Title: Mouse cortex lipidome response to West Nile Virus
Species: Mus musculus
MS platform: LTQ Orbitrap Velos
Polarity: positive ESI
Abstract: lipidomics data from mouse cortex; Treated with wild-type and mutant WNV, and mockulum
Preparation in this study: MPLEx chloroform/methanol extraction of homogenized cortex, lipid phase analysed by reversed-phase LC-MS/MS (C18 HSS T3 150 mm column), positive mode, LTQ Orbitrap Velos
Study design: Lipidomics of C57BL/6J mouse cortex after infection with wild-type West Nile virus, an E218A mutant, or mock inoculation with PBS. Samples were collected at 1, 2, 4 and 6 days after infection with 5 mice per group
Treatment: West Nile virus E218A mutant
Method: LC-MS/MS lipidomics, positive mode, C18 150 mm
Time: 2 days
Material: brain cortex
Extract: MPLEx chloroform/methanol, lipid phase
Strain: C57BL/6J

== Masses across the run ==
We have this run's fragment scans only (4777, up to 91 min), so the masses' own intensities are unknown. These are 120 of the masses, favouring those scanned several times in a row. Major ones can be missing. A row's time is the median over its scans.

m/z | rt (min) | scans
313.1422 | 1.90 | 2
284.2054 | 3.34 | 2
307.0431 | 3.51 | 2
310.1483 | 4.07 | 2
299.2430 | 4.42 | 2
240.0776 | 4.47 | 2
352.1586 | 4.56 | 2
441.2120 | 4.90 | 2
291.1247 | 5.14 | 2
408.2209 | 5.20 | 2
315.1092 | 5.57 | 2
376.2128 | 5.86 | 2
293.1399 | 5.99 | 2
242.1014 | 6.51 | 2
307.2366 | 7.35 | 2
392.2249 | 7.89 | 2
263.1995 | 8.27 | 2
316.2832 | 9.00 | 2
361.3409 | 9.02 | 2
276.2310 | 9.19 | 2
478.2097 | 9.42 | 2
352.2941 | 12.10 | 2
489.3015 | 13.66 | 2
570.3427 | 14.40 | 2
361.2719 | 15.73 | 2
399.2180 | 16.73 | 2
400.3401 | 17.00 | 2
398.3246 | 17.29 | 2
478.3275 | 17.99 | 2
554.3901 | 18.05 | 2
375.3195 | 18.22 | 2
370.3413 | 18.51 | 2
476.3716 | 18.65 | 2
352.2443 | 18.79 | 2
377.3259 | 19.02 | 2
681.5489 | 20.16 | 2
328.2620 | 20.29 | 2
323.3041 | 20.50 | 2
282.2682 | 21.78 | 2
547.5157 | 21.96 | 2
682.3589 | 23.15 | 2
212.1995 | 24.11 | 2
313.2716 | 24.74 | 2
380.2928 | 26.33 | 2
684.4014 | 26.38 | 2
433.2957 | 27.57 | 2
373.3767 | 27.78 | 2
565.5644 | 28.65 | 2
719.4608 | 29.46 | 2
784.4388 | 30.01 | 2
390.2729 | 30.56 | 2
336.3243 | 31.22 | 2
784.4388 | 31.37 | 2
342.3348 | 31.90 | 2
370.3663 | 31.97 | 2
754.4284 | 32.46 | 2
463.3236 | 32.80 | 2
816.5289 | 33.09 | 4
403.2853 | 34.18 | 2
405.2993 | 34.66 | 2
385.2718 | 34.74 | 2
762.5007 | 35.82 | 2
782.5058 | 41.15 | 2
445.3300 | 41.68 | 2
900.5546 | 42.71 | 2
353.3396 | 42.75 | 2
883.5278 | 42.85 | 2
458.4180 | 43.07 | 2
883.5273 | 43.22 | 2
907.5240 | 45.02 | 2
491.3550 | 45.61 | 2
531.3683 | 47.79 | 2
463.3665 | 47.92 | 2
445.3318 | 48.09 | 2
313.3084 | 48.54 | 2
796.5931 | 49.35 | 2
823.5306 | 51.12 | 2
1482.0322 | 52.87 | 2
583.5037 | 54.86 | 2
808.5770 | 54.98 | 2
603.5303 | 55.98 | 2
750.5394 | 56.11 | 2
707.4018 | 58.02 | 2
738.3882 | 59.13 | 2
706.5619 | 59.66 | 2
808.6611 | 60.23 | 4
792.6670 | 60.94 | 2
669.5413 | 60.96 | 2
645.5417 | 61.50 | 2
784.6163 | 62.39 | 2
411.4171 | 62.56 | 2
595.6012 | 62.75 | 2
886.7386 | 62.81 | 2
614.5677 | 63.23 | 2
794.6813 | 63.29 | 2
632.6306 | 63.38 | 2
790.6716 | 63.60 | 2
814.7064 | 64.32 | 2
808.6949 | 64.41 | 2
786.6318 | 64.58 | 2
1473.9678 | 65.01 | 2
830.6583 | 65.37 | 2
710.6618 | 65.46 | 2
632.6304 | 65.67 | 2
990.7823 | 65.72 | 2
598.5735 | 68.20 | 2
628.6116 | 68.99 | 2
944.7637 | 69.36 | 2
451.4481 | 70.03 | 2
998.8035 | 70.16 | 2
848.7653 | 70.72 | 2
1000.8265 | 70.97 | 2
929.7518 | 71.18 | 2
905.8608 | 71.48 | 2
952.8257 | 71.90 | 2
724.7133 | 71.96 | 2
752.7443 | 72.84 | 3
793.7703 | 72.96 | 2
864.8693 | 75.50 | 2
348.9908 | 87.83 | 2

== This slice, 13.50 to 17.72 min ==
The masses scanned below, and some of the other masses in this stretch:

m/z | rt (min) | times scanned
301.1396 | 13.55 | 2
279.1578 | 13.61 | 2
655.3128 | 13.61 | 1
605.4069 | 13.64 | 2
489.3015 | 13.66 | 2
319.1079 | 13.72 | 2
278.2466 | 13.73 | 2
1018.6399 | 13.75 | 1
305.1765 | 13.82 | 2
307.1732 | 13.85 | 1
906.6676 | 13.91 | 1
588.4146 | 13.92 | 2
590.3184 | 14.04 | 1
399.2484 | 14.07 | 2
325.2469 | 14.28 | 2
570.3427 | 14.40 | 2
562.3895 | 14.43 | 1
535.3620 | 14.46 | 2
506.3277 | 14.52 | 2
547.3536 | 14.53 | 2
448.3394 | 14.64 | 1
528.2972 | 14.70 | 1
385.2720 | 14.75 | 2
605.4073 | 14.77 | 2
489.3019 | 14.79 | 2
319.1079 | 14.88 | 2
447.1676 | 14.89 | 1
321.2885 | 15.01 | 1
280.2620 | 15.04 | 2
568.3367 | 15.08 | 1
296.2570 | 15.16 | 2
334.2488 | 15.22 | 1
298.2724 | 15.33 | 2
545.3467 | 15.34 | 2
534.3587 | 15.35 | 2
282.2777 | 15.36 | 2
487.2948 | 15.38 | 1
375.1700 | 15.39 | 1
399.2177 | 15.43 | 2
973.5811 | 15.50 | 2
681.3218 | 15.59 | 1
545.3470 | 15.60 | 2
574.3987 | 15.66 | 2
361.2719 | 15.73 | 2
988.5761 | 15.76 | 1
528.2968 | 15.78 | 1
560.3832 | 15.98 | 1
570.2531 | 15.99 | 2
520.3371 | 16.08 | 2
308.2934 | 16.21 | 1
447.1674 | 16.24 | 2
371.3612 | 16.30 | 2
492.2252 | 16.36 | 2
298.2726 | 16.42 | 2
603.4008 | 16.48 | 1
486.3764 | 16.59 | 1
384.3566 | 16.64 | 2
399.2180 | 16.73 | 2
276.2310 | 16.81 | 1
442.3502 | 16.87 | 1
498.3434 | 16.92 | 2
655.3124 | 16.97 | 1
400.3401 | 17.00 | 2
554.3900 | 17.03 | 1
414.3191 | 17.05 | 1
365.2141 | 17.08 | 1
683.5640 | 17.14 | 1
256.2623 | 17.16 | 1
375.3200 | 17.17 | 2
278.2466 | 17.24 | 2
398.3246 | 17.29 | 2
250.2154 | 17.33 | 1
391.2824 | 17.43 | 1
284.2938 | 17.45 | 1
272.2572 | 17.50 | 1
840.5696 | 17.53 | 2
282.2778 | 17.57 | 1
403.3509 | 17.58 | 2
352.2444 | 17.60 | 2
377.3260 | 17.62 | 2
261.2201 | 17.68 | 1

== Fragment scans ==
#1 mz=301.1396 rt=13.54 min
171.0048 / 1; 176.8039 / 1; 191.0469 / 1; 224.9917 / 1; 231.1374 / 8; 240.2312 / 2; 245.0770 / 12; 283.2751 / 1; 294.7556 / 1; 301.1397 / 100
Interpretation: Tentatively Dibutyl phthalate, CCCCOC(=O)c1ccccc1C(=O)OCCCC or a related isomer (C16H22O4, [M+Na]+). Estimated probability 0.60. Likely class: Benzene and substituted derivatives.
Fragment ions: m/z 231.1374 C15H19O2+ (loss of CH3NaO2); m/z 245.0770 C12H14NaO4+ (loss of C4H8); m/z 301.1397 C16H22NaO4+ (precursor)

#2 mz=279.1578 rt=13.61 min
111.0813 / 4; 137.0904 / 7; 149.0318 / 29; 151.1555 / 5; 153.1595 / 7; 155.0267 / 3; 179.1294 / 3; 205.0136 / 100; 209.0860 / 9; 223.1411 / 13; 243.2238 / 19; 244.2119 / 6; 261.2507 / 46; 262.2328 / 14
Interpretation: The ion is C16H23O4+. A better scan would help confirm this. Much of the strong signal is not assigned to this ion.

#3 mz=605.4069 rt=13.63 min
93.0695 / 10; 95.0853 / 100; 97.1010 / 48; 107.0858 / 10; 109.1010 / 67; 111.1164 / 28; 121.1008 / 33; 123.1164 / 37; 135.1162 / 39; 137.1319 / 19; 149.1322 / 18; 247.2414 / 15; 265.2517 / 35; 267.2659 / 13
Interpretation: Fragments with one fitting formula: 149.1322 C11H17+, 137.1319 C10H17+, 135.1162 C10H15+, 123.1164 C9H15+, 121.1008 C9H13+, 111.1164 C8H15+, 109.1010 C8H13+, 107.0858 C8H11+, 97.1010 C7H13+, 95.0853 C7H11+, 93.0695 C7H9+. Ranked ion formulas (unconfirmed): C41H53N2O2+, score 0.09. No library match.

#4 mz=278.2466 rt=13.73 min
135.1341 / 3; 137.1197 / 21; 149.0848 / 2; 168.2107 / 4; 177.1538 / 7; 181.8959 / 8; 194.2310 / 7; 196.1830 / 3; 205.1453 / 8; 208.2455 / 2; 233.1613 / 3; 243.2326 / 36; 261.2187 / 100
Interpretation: The ion is C18H32NO+. A better scan would help confirm this.

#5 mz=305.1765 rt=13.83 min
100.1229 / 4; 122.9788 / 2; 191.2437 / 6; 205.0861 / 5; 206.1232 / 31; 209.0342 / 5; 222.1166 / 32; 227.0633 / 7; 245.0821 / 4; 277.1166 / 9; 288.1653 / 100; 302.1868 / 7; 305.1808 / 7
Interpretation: The ion is C18H26ClN2+. A better scan would help confirm this. Much of the strong signal is not assigned to this ion.

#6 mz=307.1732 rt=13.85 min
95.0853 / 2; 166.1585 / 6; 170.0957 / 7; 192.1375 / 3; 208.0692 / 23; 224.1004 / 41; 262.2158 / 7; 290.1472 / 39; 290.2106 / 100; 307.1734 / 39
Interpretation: Ion formula probably C18H26ClN2+. The selected precursor is its M+2 isotope peak.

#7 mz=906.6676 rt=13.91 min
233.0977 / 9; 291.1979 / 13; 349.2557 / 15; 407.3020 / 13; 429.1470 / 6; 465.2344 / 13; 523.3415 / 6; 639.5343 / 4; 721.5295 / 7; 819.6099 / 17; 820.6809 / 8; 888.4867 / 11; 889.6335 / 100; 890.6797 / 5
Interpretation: The ion is C45H96NO16+. A better scan would help confirm this.

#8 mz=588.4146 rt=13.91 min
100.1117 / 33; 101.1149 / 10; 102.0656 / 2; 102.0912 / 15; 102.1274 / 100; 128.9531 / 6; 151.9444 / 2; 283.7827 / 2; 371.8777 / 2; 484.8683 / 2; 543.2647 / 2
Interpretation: Fragments with one fitting formula: 102.1274 C6H16N+, 102.0912 C5H12NO+, 100.1117 C6H14N+. Formula: undetermined. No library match.

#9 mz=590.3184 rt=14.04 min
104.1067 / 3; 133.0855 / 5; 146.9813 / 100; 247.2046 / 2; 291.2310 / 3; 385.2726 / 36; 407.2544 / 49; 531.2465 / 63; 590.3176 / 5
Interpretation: Probably LPC 22:6, C30H50NO7P, as [M+Na]+. Estimated probability 0.76.
Fragment ions: m/z 146.9813 C2H5NaO4P+; m/z 385.2726 C25H37O3+; m/z 531.2465 C27H41NaO7P+ (loss of C3H9N); m/z 590.3176 C30H50NNaO7P+ (precursor)

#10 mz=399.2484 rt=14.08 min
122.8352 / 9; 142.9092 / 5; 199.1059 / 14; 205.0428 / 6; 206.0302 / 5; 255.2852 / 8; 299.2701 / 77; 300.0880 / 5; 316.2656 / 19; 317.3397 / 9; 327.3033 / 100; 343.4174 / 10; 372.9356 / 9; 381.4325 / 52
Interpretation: The ion is C18H40O7P+. A better scan would help confirm this. Much of the strong signal is not assigned to this ion.

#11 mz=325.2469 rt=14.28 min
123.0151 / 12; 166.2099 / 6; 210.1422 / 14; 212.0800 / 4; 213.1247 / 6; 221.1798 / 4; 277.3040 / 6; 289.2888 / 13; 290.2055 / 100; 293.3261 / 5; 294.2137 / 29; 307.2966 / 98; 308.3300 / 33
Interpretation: Ion formula probably C18H33N2O3+. A better scan would help confirm this.

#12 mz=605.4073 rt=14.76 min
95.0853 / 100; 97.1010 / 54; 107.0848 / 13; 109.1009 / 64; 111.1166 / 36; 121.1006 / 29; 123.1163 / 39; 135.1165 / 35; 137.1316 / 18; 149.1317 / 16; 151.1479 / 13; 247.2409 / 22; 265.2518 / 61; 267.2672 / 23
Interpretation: Fragments with one fitting formula: 151.1479 C11H19+, 149.1317 C11H17+, 137.1316 C10H17+, 135.1165 C10H15+, 123.1163 C9H15+, 121.1006 C9H13+, 111.1166 C8H15+, 109.1009 C8H13+, 107.0848 C8H11+, 97.1010 C7H13+, 95.0853 C7H11+. Ranked ion formulas (unconfirmed): C41H53N2O2+, score 0.09. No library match.

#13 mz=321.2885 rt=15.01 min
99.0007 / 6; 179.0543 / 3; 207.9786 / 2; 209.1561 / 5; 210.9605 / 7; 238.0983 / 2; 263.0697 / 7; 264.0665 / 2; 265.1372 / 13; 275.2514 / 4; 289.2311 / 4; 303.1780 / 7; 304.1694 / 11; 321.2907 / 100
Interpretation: The ion is C20H37N2O+. Another ion of the same compound would help confirm this.

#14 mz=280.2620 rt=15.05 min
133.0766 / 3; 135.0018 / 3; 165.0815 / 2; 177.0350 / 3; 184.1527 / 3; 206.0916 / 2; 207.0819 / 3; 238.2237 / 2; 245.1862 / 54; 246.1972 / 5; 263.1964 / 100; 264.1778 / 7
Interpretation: The ion is C18H34NO+. A better scan would help confirm this. Much of the strong signal is not assigned to this ion.

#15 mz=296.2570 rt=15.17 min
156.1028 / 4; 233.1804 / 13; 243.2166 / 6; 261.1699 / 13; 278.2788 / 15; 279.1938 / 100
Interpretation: The ion is C18H34NO2+. A better scan would help confirm this. Much of the strong signal is not assigned to this ion.

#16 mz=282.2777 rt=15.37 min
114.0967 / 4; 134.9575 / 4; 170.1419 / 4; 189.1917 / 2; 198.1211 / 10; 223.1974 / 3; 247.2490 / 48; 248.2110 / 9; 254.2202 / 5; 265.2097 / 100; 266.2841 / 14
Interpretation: Ion formula probably C18H36NO+. Much of the strong signal is not assigned to this ion.

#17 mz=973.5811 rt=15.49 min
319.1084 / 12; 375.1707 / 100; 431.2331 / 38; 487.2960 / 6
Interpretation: Ion formula probably C58H87O8P2+. Estimated probability 0.83.
Fragment ions: m/z 319.1084 C17H20O4P+; m/z 375.1707 C21H28O4P+; m/z 431.2331 C25H36O4P+

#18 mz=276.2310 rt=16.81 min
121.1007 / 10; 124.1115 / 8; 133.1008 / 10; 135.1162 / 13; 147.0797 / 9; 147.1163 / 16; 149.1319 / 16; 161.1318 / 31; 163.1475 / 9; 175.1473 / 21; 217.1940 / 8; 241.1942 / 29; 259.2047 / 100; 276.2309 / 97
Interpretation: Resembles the [M+H]+ spectrum of FA 20:4 amide (m/z 304.2635); the precursor differs by -C2H4. 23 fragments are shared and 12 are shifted. That gives C18H29NO ([M+H]+). Most simply C2H4 fewer (chain two carbons shorter), position undetermined. The link is tentative.
Fragment ions: m/z 121.1007 C9H13+; m/z 133.1008 C10H13+; m/z 135.1162 C10H15+; m/z 147.0797 C10H11O+; m/z 147.1163 C11H15+; m/z 149.1319 C11H17+; m/z 161.1318 C12H17+; m/z 163.1475 C12H19+; m/z 175.1473 C13H19+; m/z 217.1940 C16H25+ (loss of C2H5NO); m/z 241.1942 C18H25+ (loss of H2O + NH3); m/z 259.2047 C18H27O+ (loss of NH3); m/z 276.2309 C18H30NO+ (precursor)

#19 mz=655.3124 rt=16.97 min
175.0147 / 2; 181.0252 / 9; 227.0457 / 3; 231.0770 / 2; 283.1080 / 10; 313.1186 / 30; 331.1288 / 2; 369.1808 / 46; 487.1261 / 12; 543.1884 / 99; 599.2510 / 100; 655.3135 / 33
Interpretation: Mass differences fit C4H8 to 599.2510. Ranked ion formulas (unconfirmed): C33H53O9P2+, score 0.26; C40H44N2NaO5+, score 0.22. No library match.

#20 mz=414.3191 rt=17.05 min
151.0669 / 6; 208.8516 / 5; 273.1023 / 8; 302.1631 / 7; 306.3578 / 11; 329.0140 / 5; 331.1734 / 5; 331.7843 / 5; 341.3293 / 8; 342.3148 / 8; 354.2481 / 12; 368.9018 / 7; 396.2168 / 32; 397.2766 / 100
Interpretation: The ion is C23H44NO5+. A better scan would help confirm this. Much of the strong signal is not assigned to this ion.

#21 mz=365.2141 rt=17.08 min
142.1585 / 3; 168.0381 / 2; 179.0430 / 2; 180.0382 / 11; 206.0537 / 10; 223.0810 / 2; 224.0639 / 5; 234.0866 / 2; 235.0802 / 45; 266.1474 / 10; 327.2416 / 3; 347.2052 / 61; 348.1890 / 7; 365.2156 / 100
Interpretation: Mass differences fit NH3 to 348.1890, H2O to 347.2052. Ranked ion formulas (unconfirmed): C16H30N4NaO4+, score 0.60. The first would be C16H30N4O4 as [M+Na]+. Assuming C16H30N4NaO4+: assigned product ions: 348.1890 C16H27N3NaO4+, 347.2052 C16H28N4NaO3+, 266.1474 C11H21N3NaO3+, 235.0802 C8H12N4NaO3+, 224.0639 C7H11N3NaO4+, 206.0537 C7H9N3NaO3+, 180.0382 C5H7N3NaO3+, 142.1585 C9H20N+. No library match.

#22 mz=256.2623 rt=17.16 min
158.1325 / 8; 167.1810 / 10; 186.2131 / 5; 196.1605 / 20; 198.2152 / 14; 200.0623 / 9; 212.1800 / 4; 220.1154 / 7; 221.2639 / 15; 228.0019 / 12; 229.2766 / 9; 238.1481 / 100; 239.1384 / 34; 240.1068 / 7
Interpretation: Ion formula probably C16H34NO+. A better scan would help confirm this.

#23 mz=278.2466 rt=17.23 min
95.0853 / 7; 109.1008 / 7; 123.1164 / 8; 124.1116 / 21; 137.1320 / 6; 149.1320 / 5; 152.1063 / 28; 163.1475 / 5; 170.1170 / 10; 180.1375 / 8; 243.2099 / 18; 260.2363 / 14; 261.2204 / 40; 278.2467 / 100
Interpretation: Tentatively the lipid FA 18:3 amide (C18H31NO, [M+H]+). Estimated probability 0.56.
Fragment ions: m/z 95.0853 C7H11+; m/z 109.1008 C8H13+; m/z 123.1164 C9H15+; m/z 124.1116 C8H14N+; m/z 137.1320 C10H17+; m/z 149.1320 C11H17+; m/z 152.1063 C9H14NO+; m/z 163.1475 C12H19+; m/z 180.1375 C11H18NO+ (loss of C7H14); m/z 243.2099 C18H27+ (loss of H2O + NH3); m/z 260.2363 C18H30N+ (loss of H2O); m/z 261.2204 C18H29O+ (loss of NH3); m/z 278.2467 C18H32NO+ (precursor)

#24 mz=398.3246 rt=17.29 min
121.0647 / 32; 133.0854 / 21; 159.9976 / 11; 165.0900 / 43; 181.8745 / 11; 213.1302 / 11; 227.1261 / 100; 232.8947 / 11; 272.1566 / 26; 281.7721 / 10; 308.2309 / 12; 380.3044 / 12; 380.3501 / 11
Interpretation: Ion formula probably C23H44NO4+. Estimated probability 0.60.
Fragment ions: m/z 121.0647 C8H9O+; m/z 165.0900 C10H13O2+; m/z 227.1261 C12H19O4+

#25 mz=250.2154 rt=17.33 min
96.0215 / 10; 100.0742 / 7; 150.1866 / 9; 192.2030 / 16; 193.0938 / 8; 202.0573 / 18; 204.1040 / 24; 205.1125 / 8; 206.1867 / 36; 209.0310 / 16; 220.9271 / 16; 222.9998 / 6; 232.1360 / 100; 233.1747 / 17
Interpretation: Ion formula probably C16H28NO+. A better scan would help confirm this.

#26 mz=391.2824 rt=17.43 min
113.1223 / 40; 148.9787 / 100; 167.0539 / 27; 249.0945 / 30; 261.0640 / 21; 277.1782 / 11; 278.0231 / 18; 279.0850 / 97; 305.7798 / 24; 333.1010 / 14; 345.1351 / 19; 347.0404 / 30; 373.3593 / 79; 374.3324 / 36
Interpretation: Ion formula probably C24H39O4+. Much of the strong signal is not assigned to this ion.

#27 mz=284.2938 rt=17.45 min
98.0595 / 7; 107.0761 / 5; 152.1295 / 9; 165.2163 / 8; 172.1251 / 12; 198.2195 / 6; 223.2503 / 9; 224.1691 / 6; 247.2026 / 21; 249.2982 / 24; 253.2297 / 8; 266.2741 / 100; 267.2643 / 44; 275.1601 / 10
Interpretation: Ion formula probably C18H38NO+.

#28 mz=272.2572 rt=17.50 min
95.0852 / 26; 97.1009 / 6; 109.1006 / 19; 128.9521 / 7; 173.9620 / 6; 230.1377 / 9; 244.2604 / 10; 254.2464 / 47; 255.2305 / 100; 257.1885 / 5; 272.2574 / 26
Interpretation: Tentatively Myristoyl Ethanolamide, CCCCCCCCCCCCCC(=O)NCCO or a related isomer (C16H33NO2, [M+H]+). Estimated probability 0.62. Likely class: Organonitrogen compounds.
Fragment ions: m/z 95.0852 C7H11+; m/z 97.1009 C7H13+; m/z 109.1006 C8H13+; m/z 254.2464 C16H32NO+ (loss of H2O); m/z 255.2305 C16H31O2+ (loss of NH3); m/z 272.2574 C16H34NO2+ (precursor)

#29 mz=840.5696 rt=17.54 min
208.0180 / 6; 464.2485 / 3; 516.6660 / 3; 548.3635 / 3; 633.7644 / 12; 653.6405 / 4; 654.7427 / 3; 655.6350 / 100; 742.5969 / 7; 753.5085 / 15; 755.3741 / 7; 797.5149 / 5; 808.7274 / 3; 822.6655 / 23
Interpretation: Tentatively the lipid PS 40:4 (C46H82NO10P, [M+H]+). A better scan would help confirm this. Estimated probability 0.67.
Fragment ions: m/z 655.6350 C45H83O2+; m/z 742.5969 C46H80NO6+ (loss of H3PO4); m/z 753.5085 C45H72NO6P+•

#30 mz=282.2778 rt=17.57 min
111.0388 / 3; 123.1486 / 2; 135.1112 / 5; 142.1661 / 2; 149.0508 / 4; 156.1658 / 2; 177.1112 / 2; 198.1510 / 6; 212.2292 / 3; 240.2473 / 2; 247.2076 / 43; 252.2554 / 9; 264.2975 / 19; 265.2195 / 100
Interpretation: Ion formula probably C18H36NO+. Much of the strong signal is not assigned to this ion.

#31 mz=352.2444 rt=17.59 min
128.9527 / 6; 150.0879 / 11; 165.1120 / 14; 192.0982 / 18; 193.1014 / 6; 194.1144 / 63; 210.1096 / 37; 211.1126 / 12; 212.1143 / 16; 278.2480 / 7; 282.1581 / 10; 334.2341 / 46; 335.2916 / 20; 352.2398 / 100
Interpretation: Mass differences fit H2O to 334.2341. Ranked ion formulas (unconfirmed): C18H35NNaO4+, score 0.25. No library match.

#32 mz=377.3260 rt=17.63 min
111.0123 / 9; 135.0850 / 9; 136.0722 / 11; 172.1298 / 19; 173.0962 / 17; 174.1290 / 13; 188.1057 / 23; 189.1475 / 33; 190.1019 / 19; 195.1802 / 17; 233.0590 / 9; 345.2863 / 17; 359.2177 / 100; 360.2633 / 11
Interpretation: Formula: undetermined. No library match.

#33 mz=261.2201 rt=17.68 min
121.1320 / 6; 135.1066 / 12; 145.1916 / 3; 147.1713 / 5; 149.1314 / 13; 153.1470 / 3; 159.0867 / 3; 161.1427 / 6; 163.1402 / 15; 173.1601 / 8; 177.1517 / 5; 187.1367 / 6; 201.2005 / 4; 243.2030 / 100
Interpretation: Ion formula probably C18H29O+. A better scan would help confirm this. Much of the strong signal is not assigned to this ion.

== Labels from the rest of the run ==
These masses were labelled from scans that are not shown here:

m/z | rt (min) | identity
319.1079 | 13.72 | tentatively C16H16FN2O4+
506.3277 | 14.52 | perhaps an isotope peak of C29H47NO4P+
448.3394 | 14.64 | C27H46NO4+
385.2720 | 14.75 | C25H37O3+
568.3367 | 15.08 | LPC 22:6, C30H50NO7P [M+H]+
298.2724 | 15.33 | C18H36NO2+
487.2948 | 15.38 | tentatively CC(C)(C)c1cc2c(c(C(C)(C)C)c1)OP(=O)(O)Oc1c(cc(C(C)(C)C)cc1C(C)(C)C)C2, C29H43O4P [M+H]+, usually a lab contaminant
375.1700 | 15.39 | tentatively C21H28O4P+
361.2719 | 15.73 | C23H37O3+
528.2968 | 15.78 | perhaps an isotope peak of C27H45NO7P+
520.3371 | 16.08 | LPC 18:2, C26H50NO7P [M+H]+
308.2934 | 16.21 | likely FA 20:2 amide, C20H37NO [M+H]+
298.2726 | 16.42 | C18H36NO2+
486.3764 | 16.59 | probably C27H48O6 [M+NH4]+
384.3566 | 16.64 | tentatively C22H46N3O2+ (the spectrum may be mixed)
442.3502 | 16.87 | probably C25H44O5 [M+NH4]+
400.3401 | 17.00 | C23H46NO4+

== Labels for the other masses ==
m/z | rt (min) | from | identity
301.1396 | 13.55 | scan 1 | tentatively Dibutyl phthalate or an isomer, C16H22O4 [M+Na]+, usually a lab contaminant
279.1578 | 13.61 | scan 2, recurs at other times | probably C16H23O4+ (the spectrum may be mixed) (perhaps background, or a peak's tail)
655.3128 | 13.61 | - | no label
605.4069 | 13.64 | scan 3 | no label
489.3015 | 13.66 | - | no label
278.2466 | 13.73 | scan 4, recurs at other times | probably C18H32NO+ (perhaps background, or a peak's tail)
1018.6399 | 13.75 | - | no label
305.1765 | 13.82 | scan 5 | probably C18H26ClN2+ (the spectrum may be mixed)
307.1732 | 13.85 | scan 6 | perhaps an isotope peak of C18H26ClN2+
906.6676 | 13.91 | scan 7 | probably C45H96NO16+
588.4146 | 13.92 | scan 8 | no label
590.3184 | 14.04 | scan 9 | likely LPC 22:6, C30H50NO7P [M+Na]+
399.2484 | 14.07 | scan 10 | probably C18H40O7P+ (the spectrum may be mixed)
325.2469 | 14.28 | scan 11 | tentatively C18H33N2O3+
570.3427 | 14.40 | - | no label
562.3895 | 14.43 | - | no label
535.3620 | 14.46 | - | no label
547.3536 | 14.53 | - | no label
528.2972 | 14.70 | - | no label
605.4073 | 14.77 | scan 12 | no label
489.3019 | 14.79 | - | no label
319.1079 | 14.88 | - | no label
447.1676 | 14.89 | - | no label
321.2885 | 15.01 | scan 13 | probably C20H37N2O+
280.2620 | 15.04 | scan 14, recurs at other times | probably C18H34NO+ (the spectrum may be mixed) (perhaps background, or a peak's tail)
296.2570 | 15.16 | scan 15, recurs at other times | probably C18H34NO2+ (the spectrum may be mixed) (perhaps background, or a peak's tail)
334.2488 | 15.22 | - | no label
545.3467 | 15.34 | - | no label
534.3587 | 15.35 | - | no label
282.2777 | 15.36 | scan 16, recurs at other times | tentatively C18H36NO+ (the spectrum may be mixed) (perhaps background, or a peak's tail)
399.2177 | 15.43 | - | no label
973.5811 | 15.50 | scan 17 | tentatively C58H87O8P2+
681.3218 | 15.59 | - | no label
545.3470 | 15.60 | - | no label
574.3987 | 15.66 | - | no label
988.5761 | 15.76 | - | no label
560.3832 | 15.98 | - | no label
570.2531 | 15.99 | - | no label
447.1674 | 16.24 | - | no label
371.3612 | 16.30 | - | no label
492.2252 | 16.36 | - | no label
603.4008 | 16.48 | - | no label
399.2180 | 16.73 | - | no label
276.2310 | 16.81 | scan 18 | probably C18H29NO [M+H]+
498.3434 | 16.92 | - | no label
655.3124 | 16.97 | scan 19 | no label
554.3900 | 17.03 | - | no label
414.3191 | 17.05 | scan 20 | probably C23H44NO5+ (the spectrum may be mixed)
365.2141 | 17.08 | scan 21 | no label
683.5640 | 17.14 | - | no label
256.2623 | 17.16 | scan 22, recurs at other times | tentatively C16H34NO+ (perhaps background, or a peak's tail)
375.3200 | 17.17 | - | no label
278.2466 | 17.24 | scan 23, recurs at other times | tentatively FA 18:3 amide, C18H31NO [M+H]+ (perhaps background, or a peak's tail)
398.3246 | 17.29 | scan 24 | tentatively C23H44NO4+
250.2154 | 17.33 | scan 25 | tentatively C16H28NO+
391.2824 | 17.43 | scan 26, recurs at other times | tentatively C24H39O4+ (the spectrum may be mixed) (perhaps background, or a peak's tail)
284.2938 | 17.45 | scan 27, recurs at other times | tentatively C18H38NO+ (perhaps background, or a peak's tail)
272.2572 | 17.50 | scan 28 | tentatively Myristoyl Ethanolamide or an isomer, C16H33NO2 [M+H]+
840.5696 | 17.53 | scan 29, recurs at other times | tentatively PS 40:4, C46H82NO10P [M+H]+ (perhaps background, or a peak's tail)
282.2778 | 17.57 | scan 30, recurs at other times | tentatively C18H36NO+ (the spectrum may be mixed) (perhaps background, or a peak's tail)
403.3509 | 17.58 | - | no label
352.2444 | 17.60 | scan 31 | no label
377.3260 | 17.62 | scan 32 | no label
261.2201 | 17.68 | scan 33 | tentatively C18H29O+ (the spectrum may be mixed)